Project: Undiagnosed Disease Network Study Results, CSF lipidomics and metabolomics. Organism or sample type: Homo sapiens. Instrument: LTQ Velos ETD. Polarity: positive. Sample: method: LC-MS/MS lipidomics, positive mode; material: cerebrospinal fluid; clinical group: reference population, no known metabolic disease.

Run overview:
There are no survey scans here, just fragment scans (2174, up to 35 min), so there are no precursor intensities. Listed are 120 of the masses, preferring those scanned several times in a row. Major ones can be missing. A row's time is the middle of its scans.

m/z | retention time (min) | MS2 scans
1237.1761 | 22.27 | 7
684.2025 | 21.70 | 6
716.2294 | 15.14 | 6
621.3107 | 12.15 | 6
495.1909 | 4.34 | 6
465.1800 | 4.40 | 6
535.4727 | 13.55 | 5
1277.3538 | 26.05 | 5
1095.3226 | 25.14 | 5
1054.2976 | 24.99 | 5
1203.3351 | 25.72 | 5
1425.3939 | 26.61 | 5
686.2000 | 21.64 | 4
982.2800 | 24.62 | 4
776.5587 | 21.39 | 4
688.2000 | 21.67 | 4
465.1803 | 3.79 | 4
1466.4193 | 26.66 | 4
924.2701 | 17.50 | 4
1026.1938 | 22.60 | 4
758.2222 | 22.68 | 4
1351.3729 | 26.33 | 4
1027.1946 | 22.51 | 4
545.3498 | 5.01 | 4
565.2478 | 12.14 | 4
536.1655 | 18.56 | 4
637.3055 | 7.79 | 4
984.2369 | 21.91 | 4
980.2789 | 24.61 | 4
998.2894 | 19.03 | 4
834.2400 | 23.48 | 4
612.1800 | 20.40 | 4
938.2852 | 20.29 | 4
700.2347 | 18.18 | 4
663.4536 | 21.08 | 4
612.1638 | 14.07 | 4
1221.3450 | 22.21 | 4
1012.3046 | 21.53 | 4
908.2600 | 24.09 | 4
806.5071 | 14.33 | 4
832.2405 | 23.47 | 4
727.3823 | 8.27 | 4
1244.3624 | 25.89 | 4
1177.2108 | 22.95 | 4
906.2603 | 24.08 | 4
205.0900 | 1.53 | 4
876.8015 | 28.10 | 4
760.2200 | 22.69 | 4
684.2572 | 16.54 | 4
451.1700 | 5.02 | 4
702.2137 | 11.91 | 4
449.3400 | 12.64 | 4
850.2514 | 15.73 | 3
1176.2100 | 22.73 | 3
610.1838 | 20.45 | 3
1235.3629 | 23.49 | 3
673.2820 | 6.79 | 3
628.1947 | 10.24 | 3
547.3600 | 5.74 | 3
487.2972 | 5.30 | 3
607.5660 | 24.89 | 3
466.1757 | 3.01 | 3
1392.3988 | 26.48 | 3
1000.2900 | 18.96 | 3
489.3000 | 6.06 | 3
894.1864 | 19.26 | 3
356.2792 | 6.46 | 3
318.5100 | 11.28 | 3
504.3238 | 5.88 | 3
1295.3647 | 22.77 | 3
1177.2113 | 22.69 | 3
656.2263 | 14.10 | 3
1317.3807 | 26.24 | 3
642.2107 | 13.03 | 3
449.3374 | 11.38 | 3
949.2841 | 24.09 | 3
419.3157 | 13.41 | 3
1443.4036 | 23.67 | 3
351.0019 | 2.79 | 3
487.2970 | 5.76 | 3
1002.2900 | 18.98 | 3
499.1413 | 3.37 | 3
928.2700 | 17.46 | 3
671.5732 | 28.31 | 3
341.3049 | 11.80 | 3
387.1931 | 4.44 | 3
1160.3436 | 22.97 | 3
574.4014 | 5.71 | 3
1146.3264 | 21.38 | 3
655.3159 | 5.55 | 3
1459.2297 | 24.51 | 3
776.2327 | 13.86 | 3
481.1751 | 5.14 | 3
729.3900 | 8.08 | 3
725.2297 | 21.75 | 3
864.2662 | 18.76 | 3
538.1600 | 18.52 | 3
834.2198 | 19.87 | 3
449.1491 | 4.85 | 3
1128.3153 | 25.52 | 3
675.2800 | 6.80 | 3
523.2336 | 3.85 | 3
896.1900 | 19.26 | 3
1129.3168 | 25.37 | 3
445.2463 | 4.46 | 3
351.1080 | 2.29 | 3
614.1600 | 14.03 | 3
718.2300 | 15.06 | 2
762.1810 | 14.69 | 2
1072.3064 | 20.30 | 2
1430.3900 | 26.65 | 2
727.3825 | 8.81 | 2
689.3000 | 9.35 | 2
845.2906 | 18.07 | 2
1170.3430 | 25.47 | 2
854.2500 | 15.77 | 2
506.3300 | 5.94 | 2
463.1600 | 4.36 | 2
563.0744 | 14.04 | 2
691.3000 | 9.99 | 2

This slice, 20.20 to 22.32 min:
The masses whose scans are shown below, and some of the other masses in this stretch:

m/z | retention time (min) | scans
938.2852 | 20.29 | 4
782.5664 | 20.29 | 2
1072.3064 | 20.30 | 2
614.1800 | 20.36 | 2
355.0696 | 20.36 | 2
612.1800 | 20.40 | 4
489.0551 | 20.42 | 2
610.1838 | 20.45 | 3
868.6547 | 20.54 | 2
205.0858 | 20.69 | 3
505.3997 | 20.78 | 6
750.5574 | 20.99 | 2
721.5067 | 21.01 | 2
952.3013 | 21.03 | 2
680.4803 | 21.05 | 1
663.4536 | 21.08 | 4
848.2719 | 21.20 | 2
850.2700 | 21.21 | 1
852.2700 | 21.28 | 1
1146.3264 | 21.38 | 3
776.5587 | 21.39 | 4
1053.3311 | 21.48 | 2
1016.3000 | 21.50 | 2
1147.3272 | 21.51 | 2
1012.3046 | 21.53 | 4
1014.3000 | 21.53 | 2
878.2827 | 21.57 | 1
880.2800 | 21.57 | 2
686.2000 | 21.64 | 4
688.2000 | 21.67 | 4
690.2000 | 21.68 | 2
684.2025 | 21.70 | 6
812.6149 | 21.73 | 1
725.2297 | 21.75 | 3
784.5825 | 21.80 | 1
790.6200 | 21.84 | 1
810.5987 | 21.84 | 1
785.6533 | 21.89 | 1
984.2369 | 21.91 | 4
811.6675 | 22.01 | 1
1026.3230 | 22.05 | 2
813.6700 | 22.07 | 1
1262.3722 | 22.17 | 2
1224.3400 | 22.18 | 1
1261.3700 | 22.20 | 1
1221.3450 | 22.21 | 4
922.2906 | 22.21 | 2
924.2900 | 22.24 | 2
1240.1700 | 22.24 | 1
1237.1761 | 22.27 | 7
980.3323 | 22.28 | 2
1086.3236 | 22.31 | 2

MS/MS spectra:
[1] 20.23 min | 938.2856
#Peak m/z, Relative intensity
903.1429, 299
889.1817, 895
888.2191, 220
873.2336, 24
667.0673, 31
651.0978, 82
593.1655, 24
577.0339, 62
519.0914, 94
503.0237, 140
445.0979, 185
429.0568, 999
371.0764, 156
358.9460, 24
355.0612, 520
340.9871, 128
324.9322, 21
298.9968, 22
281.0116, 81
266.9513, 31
Likely siloxane background ion. This scan alone may not settle the call.

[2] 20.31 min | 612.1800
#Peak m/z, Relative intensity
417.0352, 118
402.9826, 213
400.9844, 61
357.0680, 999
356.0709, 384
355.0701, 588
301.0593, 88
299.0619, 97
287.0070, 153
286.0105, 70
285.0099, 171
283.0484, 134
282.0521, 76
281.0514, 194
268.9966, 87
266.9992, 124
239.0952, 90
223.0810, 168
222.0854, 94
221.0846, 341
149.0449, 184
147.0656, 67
Low-mass fragments fit 149.0449 C5H9O5+, 147.0656 C6H11O4+. No confident formula. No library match.

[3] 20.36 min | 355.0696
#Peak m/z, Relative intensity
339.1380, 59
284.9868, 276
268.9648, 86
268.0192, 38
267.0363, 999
Likely siloxane background ion. This scan alone may not settle the call.

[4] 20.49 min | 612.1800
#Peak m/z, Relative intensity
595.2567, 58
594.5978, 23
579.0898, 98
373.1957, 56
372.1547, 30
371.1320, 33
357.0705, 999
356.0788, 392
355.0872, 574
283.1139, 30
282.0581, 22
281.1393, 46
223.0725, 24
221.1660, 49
Likely siloxane background ion. This scan alone may not settle the call.

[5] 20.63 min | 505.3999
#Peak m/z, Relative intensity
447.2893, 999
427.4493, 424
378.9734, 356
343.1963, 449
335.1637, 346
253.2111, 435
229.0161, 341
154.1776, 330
Ion formula probably C30H53N2O4+. This scan alone may not settle the call.

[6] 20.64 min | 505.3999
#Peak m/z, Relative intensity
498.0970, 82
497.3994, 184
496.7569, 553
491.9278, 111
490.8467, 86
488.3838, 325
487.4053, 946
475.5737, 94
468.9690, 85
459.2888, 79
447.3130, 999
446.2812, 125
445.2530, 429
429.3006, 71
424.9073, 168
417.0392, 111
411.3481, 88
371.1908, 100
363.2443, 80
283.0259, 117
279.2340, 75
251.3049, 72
Ion formula probably C30H53N2O4+. This scan alone may not settle the call. Some main peaks are unassigned, so the spectrum may be mixed.

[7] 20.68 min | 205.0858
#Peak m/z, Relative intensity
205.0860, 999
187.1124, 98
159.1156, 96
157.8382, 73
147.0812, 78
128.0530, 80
Ion formula probably C12H13O3+. This scan alone may not settle the call.

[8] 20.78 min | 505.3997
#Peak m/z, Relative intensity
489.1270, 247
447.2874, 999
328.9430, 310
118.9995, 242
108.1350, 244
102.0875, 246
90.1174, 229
Ion formula probably C30H53N2O4+. This scan alone may not settle the call.

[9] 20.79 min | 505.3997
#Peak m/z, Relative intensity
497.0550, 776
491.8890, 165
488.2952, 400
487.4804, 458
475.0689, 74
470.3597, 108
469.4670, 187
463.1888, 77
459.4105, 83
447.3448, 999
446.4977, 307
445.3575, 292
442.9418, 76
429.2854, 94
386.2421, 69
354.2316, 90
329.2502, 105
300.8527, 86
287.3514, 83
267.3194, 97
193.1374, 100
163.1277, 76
Ion formula probably C30H53N2O4+. This scan alone may not settle the call.

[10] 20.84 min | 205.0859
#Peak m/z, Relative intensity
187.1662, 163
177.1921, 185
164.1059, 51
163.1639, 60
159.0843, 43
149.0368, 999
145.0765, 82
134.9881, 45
Ion formula probably C12H13O3+. This scan alone may not settle the call. Some main peaks are unassigned, so the spectrum may be mixed.

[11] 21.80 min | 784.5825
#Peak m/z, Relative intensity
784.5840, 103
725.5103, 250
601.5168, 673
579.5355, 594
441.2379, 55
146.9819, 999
Precursor loses C3H9N to 725.5103. Ion formula probably C42H84NNaO8P+. Likely class: Glycerophospholipids.

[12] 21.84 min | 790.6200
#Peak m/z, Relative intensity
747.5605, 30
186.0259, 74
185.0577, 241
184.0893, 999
Ion formula probably C47H84NO8+.

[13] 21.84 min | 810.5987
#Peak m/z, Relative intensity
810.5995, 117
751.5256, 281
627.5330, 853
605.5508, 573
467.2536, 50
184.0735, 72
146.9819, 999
Precursor loses C3H9N to 751.5256. The ion is C44H86NNaO8P+. This scan alone may not settle the call.

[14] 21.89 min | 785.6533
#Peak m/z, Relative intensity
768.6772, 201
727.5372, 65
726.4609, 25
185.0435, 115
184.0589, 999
Ion formula probably C45H90N2O6P+.

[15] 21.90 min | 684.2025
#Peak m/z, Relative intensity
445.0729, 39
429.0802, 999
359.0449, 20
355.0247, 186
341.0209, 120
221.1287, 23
Likely siloxane background ion. This scan alone may not settle the call.

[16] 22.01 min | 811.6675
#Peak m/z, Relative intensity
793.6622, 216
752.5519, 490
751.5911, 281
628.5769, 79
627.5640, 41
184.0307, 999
Probably SM 42:3;O2, C47H91N2O6P, as [M+H]+. This scan alone may not settle the call.

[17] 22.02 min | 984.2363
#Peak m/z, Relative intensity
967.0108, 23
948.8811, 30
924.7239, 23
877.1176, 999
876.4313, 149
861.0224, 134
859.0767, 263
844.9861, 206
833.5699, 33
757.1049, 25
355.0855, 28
Likely siloxane background ion. This scan alone may not settle the call.

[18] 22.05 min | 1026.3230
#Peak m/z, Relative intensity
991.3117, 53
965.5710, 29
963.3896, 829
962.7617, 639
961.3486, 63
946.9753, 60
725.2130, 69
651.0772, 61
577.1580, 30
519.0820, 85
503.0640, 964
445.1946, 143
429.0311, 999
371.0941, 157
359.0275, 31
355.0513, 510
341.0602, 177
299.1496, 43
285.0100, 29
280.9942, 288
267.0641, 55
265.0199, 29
Likely siloxane background ion. This scan alone may not settle the call.

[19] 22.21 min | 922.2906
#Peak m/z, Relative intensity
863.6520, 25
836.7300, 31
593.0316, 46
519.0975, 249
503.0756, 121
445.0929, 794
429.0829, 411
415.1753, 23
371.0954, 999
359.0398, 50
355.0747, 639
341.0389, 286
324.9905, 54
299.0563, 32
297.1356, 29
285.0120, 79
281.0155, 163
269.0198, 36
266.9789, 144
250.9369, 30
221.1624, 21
Likely siloxane background ion. This scan alone may not settle the call.

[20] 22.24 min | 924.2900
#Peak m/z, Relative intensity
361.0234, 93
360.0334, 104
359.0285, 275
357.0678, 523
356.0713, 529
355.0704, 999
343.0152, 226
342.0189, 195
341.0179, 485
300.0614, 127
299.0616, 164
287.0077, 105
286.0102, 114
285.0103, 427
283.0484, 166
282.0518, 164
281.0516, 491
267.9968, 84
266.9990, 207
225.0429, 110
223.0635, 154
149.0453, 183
No confident formula. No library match.

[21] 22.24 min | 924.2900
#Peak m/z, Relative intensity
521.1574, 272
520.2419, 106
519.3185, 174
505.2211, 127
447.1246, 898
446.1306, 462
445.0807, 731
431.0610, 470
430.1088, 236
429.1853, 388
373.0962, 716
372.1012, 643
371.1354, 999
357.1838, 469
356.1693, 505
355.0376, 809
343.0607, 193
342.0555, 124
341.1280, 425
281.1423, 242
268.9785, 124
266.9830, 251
Likely siloxane background ion. This scan alone may not settle the call.

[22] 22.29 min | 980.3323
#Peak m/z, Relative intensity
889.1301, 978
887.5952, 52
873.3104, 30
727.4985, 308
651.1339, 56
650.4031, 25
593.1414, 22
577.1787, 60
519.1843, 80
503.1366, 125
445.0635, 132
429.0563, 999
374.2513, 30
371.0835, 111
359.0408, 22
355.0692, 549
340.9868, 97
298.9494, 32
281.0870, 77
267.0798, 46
Likely siloxane background ion. This scan alone may not settle the call.

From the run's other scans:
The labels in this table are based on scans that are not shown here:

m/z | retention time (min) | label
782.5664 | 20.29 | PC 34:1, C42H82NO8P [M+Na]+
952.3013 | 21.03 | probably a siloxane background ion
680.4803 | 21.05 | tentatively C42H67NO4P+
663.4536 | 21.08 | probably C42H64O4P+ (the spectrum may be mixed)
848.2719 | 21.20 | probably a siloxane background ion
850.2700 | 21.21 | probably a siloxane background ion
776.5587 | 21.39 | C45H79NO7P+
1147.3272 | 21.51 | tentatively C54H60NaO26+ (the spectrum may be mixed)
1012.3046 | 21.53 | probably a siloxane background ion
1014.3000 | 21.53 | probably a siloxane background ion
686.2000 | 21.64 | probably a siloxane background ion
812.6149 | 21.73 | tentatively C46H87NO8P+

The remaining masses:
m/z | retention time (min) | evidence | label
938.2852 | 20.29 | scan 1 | probably a siloxane background ion
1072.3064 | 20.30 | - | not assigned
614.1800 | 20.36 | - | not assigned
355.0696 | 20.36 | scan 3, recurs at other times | probably a siloxane background ion (perhaps background, or a peak's tail)
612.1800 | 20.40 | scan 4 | probably a siloxane background ion
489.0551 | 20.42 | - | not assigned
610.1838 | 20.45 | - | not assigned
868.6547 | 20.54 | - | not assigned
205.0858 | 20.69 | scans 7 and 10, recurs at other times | tentatively C12H13O3+ (perhaps background, or a peak's tail)
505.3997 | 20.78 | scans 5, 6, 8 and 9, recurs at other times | tentatively C30H53N2O4+ (perhaps background, or a peak's tail)
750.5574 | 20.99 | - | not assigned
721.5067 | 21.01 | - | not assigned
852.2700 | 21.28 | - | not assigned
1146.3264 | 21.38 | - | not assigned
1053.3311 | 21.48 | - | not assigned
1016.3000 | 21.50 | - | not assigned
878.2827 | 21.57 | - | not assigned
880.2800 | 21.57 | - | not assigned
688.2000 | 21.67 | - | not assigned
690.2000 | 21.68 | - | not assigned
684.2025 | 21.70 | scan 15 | probably a siloxane background ion
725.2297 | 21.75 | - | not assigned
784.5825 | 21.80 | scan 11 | tentatively C42H84NNaO8P+
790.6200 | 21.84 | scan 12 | tentatively C47H84NO8+
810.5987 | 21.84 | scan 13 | probably C44H86NNaO8P+
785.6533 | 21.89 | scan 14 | tentatively C45H90N2O6P+
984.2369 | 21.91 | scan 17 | probably a siloxane background ion
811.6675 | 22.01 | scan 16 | likely SM 42:3;O2, C47H91N2O6P [M+H]+
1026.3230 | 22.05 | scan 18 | probably a siloxane background ion
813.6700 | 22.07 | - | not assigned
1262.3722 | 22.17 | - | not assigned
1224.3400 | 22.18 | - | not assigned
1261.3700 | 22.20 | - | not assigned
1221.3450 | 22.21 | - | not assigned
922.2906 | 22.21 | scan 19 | probably a siloxane background ion
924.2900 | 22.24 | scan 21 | probably a siloxane background ion
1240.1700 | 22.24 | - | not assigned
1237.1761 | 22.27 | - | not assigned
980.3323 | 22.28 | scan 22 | probably a siloxane background ion
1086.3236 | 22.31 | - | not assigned